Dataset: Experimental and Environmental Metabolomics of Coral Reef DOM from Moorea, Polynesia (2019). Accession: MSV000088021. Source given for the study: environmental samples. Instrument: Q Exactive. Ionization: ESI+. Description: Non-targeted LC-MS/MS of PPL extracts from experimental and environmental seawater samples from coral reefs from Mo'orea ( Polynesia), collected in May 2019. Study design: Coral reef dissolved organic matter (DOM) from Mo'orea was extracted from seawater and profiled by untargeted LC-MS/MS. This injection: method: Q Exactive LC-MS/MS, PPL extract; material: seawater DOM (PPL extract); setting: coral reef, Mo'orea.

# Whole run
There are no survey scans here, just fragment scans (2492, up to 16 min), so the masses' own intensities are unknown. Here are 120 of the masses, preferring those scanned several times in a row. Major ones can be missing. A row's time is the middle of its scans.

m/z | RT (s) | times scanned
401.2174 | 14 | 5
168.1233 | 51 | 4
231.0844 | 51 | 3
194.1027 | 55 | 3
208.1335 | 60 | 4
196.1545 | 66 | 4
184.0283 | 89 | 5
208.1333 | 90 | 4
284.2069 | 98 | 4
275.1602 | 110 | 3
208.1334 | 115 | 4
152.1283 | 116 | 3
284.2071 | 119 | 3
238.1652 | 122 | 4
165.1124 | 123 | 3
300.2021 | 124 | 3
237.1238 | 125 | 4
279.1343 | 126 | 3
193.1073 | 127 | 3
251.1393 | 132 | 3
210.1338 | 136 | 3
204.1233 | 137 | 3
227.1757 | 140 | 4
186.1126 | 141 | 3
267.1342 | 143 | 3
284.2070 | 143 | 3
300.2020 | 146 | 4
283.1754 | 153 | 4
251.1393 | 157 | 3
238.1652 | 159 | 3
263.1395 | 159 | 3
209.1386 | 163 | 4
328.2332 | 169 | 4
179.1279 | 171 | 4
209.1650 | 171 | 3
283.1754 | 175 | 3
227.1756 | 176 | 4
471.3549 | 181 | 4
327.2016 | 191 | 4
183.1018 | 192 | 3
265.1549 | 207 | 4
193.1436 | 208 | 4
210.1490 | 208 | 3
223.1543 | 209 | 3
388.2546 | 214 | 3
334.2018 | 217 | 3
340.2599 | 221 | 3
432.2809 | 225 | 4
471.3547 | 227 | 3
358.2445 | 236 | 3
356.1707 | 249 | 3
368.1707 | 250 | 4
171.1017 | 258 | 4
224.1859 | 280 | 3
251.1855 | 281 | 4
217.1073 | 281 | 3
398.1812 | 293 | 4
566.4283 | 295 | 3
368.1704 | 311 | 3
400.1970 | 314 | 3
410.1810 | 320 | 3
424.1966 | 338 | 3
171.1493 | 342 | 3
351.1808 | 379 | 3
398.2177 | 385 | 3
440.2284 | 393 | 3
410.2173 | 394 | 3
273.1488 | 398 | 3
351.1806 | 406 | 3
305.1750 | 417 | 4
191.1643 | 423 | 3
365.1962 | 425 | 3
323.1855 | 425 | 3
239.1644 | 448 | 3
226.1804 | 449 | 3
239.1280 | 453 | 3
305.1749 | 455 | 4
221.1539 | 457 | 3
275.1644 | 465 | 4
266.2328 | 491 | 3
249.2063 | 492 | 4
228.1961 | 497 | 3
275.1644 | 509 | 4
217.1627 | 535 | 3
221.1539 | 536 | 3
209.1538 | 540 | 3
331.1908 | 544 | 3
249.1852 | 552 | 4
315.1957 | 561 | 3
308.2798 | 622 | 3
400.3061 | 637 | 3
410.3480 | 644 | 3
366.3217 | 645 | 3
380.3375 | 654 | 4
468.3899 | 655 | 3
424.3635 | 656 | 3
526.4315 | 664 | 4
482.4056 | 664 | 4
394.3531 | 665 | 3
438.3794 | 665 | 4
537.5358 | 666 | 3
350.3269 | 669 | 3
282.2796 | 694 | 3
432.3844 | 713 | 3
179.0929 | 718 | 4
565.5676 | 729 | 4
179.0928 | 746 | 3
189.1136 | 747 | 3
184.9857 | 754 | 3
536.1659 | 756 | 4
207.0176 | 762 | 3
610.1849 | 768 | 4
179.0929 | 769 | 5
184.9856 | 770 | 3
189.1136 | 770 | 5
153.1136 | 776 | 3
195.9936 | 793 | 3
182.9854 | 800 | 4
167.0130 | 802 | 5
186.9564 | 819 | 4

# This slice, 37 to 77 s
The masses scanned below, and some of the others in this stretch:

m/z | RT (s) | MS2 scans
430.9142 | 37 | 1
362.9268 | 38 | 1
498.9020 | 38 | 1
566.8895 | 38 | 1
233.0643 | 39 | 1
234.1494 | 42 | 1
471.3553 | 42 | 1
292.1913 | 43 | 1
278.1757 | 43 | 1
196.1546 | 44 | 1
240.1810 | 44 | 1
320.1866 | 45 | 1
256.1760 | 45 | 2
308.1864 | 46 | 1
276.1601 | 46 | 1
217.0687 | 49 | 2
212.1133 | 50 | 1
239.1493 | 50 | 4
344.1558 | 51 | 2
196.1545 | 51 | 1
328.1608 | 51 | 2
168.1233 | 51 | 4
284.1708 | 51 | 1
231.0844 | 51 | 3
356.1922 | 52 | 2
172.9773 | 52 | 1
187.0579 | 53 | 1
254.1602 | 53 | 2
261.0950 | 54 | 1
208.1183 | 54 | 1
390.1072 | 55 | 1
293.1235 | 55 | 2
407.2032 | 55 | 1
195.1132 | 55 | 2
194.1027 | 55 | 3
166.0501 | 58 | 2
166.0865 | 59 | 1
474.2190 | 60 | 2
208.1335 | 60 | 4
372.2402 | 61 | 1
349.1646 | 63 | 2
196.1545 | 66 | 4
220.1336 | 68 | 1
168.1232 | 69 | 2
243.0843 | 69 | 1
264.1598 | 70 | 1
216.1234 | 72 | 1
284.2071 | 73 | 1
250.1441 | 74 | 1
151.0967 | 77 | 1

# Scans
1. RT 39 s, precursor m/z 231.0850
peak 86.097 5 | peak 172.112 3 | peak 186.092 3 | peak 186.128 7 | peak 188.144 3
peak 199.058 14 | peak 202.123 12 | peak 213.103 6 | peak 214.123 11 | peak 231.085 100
Precursor loses CH4O to 199.058.

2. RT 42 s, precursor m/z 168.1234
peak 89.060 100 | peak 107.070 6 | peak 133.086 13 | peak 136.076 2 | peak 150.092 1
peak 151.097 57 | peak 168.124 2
[M+NH4]+ of C6H14O4, probably Triethylene glycol, OCCOCCOCCO. Estimated probability 0.81. Likely class: Organooxygen compounds.
Peak assignments: m/z 168.124 C6H18NO4+ (precursor) | m/z 151.097 C6H15O4+ | m/z 107.070 C4H11O3+ (*OCCOCCO) | m/z 89.060 C4H9O2+ (*CCOCCO)
Chance of each structure for C6H14O4 [M+NH4]+: 0.81 Triethylene glycol, OCCOCCOCCO | 0.19 other

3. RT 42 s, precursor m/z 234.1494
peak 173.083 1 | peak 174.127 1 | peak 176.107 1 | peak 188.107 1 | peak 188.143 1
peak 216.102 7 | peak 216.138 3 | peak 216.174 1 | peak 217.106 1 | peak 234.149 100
Ion formula C14H20NO2+; adduct and structure open.

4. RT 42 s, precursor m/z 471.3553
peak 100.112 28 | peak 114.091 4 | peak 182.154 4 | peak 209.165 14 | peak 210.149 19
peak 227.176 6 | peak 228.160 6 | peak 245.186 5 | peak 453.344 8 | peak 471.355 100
[M+H]+ of C24H46N4O5; a weak lead is NCCCCCCNC(=O)CCCCC(=O)NCCCCCCNC(=O)CCCCC(=O)O or something close to it. Estimated probability 0.52.
Peak assignments: m/z 471.355 C24H47N4O5+ (precursor) | m/z 453.344 C24H45N4O4+ | m/z 245.186 C12H25N2O3+ | m/z 228.160 C12H22NO3+ | m/z 227.176 C12H23N2O2+ | m/z 210.149 C12H20NO2+ | m/z 209.165 C12H21N2O+ | m/z 182.154 C11H20NO+ | m/z 114.091 C6H12NO+ | m/z 100.112 C6H14N+
Chance of each structure for C24H46N4O5 [M+H]+: 0.23 NCCCCCCNC(=O)CCCCC(=O)NCCCCCCNC(=O)CCCCC(=O)O | 0.77 other

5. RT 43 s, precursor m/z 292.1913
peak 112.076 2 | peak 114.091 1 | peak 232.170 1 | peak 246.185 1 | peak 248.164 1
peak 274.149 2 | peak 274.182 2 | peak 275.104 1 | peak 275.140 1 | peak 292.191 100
Tentative composition C17H26NO3+.

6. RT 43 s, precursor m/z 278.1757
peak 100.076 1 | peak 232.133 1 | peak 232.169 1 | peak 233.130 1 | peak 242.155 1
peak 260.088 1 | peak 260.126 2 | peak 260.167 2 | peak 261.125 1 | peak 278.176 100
C16H24NO3+; most likely C16H23NO3 as [M+H]+. No structure assigned.

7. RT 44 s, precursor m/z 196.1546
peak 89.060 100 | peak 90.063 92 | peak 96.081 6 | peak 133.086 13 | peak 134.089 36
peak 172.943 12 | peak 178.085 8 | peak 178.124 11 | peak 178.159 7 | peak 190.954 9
Tentative composition C8H22NO4+.

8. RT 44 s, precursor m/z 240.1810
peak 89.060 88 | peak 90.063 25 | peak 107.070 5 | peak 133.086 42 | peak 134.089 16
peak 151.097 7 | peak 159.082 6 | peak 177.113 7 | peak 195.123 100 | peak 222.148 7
[M+NH4]+ of C10H22O5, probably 3,6,9,12-Tetraoxatetradecan-1-ol, CCOCCOCCOCCOCCO. Estimated probability 0.71. Likely class: Organooxygen compounds.
Peak assignments: m/z 195.123 C8H19O5+ | m/z 177.113 C8H17O4+ | m/z 151.097 C6H15O4+ (*OCCOCCOCCO) | m/z 107.070 C4H11O3+ (*OCCOCCO) | m/z 89.060 C4H9O2+
Chance of each structure for C10H22O5 [M+NH4]+: 0.71 3,6,9,12-Tetraoxatetradecan-1-ol, CCOCCOCCOCCOCCO | 0.29 other

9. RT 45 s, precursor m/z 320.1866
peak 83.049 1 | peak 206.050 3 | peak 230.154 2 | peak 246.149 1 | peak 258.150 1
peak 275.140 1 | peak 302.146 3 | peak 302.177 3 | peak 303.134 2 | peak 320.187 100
Tentative composition C18H26NO4+. A better scan would help confirm this. Estimated probability 0.78.
Peak assignments: m/z 320.187 C18H26NO4+ (precursor) | m/z 258.150 C16H20NO2+ | m/z 246.149 C15H20NO2+ | m/z 230.154 C15H20NO+ | m/z 83.049 C5H7O+

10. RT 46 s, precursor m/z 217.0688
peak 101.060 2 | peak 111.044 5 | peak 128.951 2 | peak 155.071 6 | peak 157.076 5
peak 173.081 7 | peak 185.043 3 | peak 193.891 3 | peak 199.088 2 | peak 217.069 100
Ion formula C7H14NaO6+; adduct and structure open. A better scan would help confirm this.

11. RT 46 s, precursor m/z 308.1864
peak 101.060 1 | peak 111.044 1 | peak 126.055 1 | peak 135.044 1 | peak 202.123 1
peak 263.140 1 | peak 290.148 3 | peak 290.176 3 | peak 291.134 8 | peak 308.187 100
Tentative composition C17H26NO4+. A better scan would help confirm this. Estimated probability 0.88.
Peak assignments: m/z 308.187 C17H26NO4+ (precursor) | m/z 290.176 C17H24NO3+ | m/z 202.123 C13H16NO+ | m/z 135.044 C8H7O2+ | m/z 126.055 C6H8NO2+ | m/z 111.044 C6H7O2+ | m/z 101.060 C5H9O2+

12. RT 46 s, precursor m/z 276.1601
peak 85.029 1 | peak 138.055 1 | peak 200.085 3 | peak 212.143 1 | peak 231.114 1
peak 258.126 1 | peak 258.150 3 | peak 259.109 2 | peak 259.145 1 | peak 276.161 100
Tentative composition C16H22NO3+. Estimated probability 0.58.
Peak assignments: m/z 276.161 C16H22NO3+ (precursor) | m/z 258.150 C16H20NO2+ | m/z 258.126 C16H18O3+• | m/z 212.143 C15H18N+ | m/z 138.055 C7H8NO2+ | m/z 85.029 C4H5O2+

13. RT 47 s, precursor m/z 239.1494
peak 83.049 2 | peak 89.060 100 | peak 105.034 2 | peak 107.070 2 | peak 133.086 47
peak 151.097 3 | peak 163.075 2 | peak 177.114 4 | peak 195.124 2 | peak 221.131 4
[M+H]+ of C10H22O6, probably pentaethylene glycol, OCCOCCOCCOCCOCCO. Estimated probability 0.84. Likely class: Organooxygen compounds.
Peak assignments: m/z 89.060 C4H9O2+ (*CCOCCO)
Chance of each structure for C10H22O6 [M+H]+: 0.84 pentaethylene glycol, OCCOCCOCCOCCOCCO | 0.16 other

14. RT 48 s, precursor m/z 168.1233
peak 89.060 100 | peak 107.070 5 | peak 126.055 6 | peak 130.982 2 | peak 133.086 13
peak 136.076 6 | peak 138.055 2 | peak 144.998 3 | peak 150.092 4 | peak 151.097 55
[M+NH4]+ of C6H14O4, probably Triethylene glycol, OCCOCCOCCO. Estimated probability 0.81. Likely class: Organooxygen compounds.
Peak assignments: m/z 151.097 C6H15O4+ | m/z 107.070 C4H11O3+ (*OCCOCCO) | m/z 89.060 C4H9O2+ (*CCOCCO)
Chance of each structure for C6H14O4 [M+NH4]+: 0.81 Triethylene glycol, OCCOCCOCCO | 0.19 other

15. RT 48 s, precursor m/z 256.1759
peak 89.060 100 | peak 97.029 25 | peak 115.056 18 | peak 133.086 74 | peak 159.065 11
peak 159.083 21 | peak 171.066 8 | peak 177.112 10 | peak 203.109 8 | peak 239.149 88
[M+NH4]+ of C10H22O6, probably pentaethylene glycol, OCCOCCOCCOCCOCCO. Estimated probability 0.87. Likely class: Organooxygen compounds.
Peak assignments: m/z 239.149 C10H23O6+ | m/z 177.112 C8H17O4+ (*CCOCCOCCOCCO) | m/z 97.029 C5H5O2+ | m/z 89.060 C4H9O2+ (*CCOCCO)
Chance of each structure for C10H22O6 [M+NH4]+: 0.87 pentaethylene glycol, OCCOCCOCCOCCOCCO | 0.13 other

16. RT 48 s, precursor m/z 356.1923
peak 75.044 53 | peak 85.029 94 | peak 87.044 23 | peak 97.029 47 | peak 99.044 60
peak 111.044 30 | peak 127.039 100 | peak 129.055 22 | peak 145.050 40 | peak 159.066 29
Fragments with one fitting formula: 145.050 C6H9O4+, 129.055 C6H9O3+, 127.039 C6H7O3+, 111.044 C6H7O2+, 99.044 C5H7O2+, 97.029 C5H5O2+, 87.044 C4H7O2+, 85.029 C4H5O2+, 75.044 C3H7O2+.

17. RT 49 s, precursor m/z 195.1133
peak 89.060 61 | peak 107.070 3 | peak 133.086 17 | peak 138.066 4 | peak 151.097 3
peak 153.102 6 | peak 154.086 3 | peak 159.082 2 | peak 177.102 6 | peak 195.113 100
C10H15N2O2+; most likely C10H14N2O2 as [M+H]+. No structure assigned. Estimated probability 0.79.
Peak assignments: m/z 195.113 C10H15N2O2+ (precursor) | m/z 177.102 C10H13N2O+ | m/z 154.086 C8H12NO2+ | m/z 153.102 C8H13N2O+
Chance of each structure for C10H14N2O2 [M+H]+: 0.11 O=C1C2CCCN2C(=O)C2CCCN12 | 0.04 Laccarin, CC(O)=C1C(O)=NC2C1=NCCC2C | 0.85 other

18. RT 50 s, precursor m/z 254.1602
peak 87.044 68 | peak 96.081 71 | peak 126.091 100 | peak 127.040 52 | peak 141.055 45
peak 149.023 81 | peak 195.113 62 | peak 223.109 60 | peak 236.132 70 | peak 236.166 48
Ion formula C10H24NO6+; adduct and structure open. A better scan would help confirm this. Estimated probability 0.91.
Peak assignments: m/z 141.055 C7H9O3+ | m/z 127.040 C6H7O3+ | m/z 87.044 C4H7O2+

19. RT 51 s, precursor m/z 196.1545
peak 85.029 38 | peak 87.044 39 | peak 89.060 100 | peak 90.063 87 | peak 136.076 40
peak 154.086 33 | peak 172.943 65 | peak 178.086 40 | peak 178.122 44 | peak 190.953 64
Tentative composition C8H22NO4+. A better scan would help confirm this.

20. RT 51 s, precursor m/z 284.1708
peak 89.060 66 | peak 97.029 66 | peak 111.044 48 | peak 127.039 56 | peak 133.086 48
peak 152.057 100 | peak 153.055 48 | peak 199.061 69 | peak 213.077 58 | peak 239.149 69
Tentative composition C11H26NO7+. Another ion of the same compound would help confirm this. Estimated probability 0.72.
Peak assignments: m/z 239.149 C10H23O6+ | m/z 153.055 C8H9O3+ | m/z 127.039 C6H7O3+ | m/z 111.044 C6H7O2+ | m/z 97.029 C5H5O2+ | m/z 89.060 C4H9O2+

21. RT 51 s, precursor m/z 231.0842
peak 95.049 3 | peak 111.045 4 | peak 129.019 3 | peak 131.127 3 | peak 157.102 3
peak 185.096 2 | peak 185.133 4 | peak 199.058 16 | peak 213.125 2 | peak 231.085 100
Precursor loses CH4O to 199.058. Fragments with one fitting formula: 95.049 C6H7O+.

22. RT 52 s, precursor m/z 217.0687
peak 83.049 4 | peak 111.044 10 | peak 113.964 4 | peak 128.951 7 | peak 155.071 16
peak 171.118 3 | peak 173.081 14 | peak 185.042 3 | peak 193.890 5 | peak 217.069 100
Ion formula C7H14NaO6+; adduct and structure open. A better scan would help confirm this.

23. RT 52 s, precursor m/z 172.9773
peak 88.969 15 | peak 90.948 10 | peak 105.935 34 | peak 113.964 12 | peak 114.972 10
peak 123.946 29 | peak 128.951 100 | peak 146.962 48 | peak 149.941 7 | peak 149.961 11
Reads as inorganic or metal-containing ion. Estimated probability 0.80.

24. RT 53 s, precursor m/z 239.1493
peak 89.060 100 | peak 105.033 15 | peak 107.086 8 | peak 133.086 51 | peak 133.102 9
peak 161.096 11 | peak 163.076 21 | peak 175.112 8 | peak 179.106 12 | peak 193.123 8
Tentative composition C10H23O6+. Estimated probability 0.60.
Peak assignments: m/z 107.086 C8H11+ | m/z 105.033 C7H5O+ | m/z 89.060 C4H9O2+
Chance of each structure for C10H22O6 [M+H]+: 0.43 pentaethylene glycol, OCCOCCOCCOCCOCCO | 0.57 other

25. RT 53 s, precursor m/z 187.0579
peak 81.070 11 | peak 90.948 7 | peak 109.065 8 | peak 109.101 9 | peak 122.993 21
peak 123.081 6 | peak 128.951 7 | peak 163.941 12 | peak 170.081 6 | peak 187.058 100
Ion formula C6H12NaO5+; adduct and structure open. A better scan would help confirm this.

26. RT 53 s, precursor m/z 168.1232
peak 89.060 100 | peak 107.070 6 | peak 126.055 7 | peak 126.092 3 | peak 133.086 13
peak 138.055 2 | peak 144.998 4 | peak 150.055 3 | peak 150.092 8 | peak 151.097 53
[M+NH4]+ of C6H14O4, probably Triethylene glycol, OCCOCCOCCO. Estimated probability 0.81. Likely class: Organooxygen compounds.
Peak assignments: m/z 151.097 C6H15O4+ | m/z 107.070 C4H11O3+ (*OCCOCCO) | m/z 89.060 C4H9O2+ (*CCOCCO)
Chance of each structure for C6H14O4 [M+NH4]+: 0.81 Triethylene glycol, OCCOCCOCCO | 0.19 other

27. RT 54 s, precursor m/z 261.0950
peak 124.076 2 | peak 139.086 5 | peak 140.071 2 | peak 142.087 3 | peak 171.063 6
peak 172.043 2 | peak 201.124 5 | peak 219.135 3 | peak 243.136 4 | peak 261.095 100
Fragments with one fitting formula: 142.087 C7H12NO2+, 140.071 C7H10NO2+, 139.086 C7H11N2O+, 124.076 C7H10NO+.

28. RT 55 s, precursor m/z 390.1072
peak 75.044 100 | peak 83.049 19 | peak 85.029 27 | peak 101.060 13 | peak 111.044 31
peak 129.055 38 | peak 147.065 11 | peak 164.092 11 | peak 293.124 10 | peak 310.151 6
Tentative formulas, best first: C12H24NO11S+ 0.08. Fragments with one fitting formula: 164.092 C6H14NO4+, 147.065 C6H11O4+, 129.055 C6H9O3+, 111.044 C6H7O2+, 101.060 C5H9O2+, 85.029 C4H5O2+, 83.049 C5H7O+, 75.044 C3H7O2+.

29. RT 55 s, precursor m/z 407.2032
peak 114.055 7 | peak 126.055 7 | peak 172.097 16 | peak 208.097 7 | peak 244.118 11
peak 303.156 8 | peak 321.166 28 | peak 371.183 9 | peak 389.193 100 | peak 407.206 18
Tentative formulas, best first: C17H31N2O9+ 0.69. The first would be C17H30N2O9 as [M+H]+. Assuming C17H31N2O9+: fragment formulas: 389.193 C17H29N2O8+, 371.183 C17H27N2O7+, 321.166 C13H25N2O7+, 303.156 C13H23N2O6+, 244.118 C11H18NO5+, 208.097 C11H14NO3+, 172.097 C8H14NO3+, 126.055 C6H8NO2+, 114.055 C5H8NO2+. Precursor loses H2O to 389.193.

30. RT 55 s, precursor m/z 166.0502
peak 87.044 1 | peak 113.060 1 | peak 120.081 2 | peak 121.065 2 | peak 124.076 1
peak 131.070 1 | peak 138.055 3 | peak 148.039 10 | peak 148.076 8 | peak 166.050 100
Tentative composition C8H8NO3+. Estimated probability 0.55.
Peak assignments: m/z 166.050 C8H8NO3+ (precursor) | m/z 148.039 C8H6NO2+ | m/z 138.055 C7H8NO2+
Chance of each structure for C8H7NO3 [M+H]+: 0.13 Noradrenochrome oxidised, O=C1C=C2C(=NCC2O)CC1=O | 0.05 Formylanthranilic acid, O=CNc1ccccc1C(=O)O | 0.82 other

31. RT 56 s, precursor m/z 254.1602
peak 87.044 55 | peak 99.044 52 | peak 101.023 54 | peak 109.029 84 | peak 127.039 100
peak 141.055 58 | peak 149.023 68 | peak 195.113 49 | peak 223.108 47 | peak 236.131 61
Ion formula C10H24NO6+; adduct and structure open. A better scan would help confirm this. Estimated probability 0.91.
Peak assignments: m/z 141.055 C7H9O3+ | m/z 127.039 C6H7O3+ | m/z 109.029 C6H5O2+ | m/z 101.023 C4H5O3+ | m/z 99.044 C5H7O2+ | m/z 87.044 C4H7O2+

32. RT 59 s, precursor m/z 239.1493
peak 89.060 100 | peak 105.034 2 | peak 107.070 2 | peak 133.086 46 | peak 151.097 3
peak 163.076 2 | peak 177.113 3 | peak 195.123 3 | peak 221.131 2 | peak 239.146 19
[M+H]+ of C10H22O6, probably pentaethylene glycol, OCCOCCOCCOCCOCCO. Estimated probability 0.84. Likely class: Organooxygen compounds.
Peak assignments: m/z 89.060 C4H9O2+ (*CCOCCO)
Chance of each structure for C10H22O6 [M+H]+: 0.84 pentaethylene glycol, OCCOCCOCCOCCOCCO | 0.16 other

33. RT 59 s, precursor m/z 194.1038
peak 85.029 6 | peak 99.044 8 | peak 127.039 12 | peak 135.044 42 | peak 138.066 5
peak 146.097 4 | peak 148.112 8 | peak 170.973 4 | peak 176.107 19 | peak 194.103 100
Tentative composition C8H12N5O+. The call may need more than this one scan.

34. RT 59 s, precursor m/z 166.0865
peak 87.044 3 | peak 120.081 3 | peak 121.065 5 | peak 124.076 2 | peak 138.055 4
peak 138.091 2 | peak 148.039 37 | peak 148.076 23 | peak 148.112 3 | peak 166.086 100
C9H12NO2+; most likely C9H11NO2 as [M+H]+. No structure assigned.

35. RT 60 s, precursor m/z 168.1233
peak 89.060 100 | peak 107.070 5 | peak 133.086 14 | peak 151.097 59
[M+NH4]+ of C6H14O4, probably Triethylene glycol, OCCOCCOCCO. Estimated probability 0.81. Likely class: Organooxygen compounds.
Peak assignments: m/z 151.097 C6H15O4+ | m/z 107.070 C4H11O3+ (*OCCOCCO) | m/z 89.060 C4H9O2+ (*CCOCCO)
Chance of each structure for C6H14O4 [M+NH4]+: 0.81 Triethylene glycol, OCCOCCOCCO | 0.19 other

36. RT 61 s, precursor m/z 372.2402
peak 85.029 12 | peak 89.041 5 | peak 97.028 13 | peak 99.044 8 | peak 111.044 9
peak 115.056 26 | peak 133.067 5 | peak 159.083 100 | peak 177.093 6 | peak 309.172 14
Fragments with one fitting formula: 111.044 C6H7O2+, 99.044 C5H7O2+, 97.028 C5H5O2+, 85.029 C4H5O2+.

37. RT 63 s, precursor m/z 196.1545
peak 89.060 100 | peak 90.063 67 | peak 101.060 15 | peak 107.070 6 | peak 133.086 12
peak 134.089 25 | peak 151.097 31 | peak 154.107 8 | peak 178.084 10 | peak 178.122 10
Tentative composition C8H22NO4+. Estimated probability 0.69.
Peak assignments: m/z 151.097 C6H15O4+ | m/z 107.070 C4H11O3+ | m/z 101.060 C5H9O2+ | m/z 89.060 C4H9O2+
Chance of each structure for C8H18O4 [M+NH4]+: 0.34 2-[2-(2-Ethoxyethoxy)ethoxy]ethanol, CCOCCOCCOCCO | 0.66 other

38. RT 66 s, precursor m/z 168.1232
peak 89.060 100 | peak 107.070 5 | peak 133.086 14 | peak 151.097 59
[M+NH4]+ of C6H14O4, probably Triethylene glycol, OCCOCCOCCO. Estimated probability 0.81. Likely class: Organooxygen compounds.
Peak assignments: m/z 151.097 C6H15O4+ | m/z 107.070 C4H11O3+ (*OCCOCCO) | m/z 89.060 C4H9O2+ (*CCOCCO)
Chance of each structure for C6H14O4 [M+NH4]+: 0.81 Triethylene glycol, OCCOCCOCCO | 0.19 other

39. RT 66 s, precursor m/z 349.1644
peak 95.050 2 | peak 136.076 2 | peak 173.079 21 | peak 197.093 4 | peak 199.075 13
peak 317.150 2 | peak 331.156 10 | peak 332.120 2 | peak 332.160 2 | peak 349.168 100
Fragments with one fitting formula: 136.076 C8H10NO+.

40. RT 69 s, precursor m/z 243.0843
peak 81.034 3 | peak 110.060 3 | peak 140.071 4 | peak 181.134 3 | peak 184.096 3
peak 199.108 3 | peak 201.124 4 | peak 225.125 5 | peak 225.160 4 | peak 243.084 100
Fragments with one fitting formula: 140.071 C7H10NO2+, 110.060 C6H8NO+, 81.034 C5H5O+.

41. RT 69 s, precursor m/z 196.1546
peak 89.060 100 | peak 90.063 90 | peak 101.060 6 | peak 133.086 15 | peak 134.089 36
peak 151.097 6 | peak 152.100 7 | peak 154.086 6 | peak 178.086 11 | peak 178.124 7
Tentative composition C8H22NO4+.

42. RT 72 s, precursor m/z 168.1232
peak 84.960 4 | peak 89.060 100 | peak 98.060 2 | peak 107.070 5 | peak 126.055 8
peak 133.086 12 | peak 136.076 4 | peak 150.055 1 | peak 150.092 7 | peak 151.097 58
[M+NH4]+ of C6H14O4, probably Triethylene glycol, OCCOCCOCCO. Estimated probability 0.81. Likely class: Organooxygen compounds.
Peak assignments: m/z 151.097 C6H15O4+ | m/z 107.070 C4H11O3+ (*OCCOCCO) | m/z 89.060 C4H9O2+ (*CCOCCO)
Chance of each structure for C6H14O4 [M+NH4]+: 0.81 Triethylene glycol, OCCOCCOCCO | 0.19 other

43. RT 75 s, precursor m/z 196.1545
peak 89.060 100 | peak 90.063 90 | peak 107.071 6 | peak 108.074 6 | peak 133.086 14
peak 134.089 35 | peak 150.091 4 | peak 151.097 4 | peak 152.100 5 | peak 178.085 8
Tentative composition C8H22NO4+.

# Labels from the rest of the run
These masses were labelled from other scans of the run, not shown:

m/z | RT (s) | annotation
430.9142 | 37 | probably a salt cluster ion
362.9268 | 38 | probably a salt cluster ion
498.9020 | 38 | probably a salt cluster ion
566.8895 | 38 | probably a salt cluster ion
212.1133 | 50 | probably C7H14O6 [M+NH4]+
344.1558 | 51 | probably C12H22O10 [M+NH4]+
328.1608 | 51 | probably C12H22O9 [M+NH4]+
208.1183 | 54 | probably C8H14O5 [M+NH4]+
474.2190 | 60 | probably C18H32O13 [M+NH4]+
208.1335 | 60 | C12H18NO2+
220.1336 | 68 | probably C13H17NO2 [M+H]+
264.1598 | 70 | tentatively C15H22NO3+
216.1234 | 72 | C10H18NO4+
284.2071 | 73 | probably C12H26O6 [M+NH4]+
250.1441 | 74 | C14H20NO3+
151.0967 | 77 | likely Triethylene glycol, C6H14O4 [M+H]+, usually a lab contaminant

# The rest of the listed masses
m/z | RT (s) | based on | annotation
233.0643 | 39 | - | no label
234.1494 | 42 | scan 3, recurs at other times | probably C14H20NO2+ (perhaps background, or a peak's tail)
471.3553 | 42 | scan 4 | tentatively NCCCCCCNC(=O)CCCCC(=O)NCCCCCCNC(=O)CCCCC(=O)O or an isomer, C24H46N4O5 [M+H]+, usually a lab contaminant
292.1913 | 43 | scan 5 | tentatively C17H26NO3+
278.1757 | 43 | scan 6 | probably C16H23NO3 [M+H]+
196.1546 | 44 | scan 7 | tentatively C8H22NO4+
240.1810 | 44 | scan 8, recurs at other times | likely 3,6,9,12-Tetraoxatetradecan-1-ol, C10H22O5 [M+NH4]+, usually a lab contaminant (perhaps background, or a peak's tail)
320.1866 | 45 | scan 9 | tentatively C18H26NO4+
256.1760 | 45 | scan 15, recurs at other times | likely pentaethylene glycol, C10H22O6 [M+NH4]+, usually a lab contaminant (perhaps background, or a peak's tail)
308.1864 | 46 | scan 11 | tentatively C17H26NO4+
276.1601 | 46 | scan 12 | tentatively C16H22NO3+
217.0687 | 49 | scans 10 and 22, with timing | probably [M+Na]+ of the molecule that gives 212.1133 (C7H14O6)
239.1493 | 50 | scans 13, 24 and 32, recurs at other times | likely pentaethylene glycol, C10H22O6 [M+H]+, usually a lab contaminant (perhaps background, or a peak's tail)
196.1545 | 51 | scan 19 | tentatively C8H22NO4+
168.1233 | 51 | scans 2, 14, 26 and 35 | likely Triethylene glycol, C6H14O4 [M+NH4]+, usually a lab contaminant
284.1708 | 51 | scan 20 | tentatively C11H26NO7+
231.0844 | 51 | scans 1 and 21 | no label
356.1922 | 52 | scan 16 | no label
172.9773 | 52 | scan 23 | probably an inorganic or metal-containing ion
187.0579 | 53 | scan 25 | probably C6H12NaO5+
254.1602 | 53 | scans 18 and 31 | probably C10H24NO6+
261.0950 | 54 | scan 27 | no label
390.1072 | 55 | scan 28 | no label
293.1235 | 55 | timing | probably [M+H-H2O]+ of the molecule that gives 328.1608 (C12H22O9)
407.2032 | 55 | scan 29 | no label
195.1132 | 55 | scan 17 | probably C10H14N2O2 [M+H]+
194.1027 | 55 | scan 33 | tentatively C8H12N5O+
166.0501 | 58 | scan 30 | tentatively C8H8NO3+
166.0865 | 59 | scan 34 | probably C9H11NO2 [M+H]+
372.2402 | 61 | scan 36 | no label
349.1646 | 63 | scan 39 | no label
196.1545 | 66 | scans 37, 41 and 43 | tentatively C8H22NO4+
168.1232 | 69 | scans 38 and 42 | likely Triethylene glycol, C6H14O4 [M+NH4]+, usually a lab contaminant
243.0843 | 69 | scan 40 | no label

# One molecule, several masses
- At 50 s, 2 masses probably come from one molecule, C7H14O6: 212.1133 [M+NH4]+ and 217.0687 [M+Na]+.
- At 51 s, 2 masses probably come from one molecule, C12H22O9: 328.1608 [M+NH4]+ and 293.1235 [M+H-H2O]+.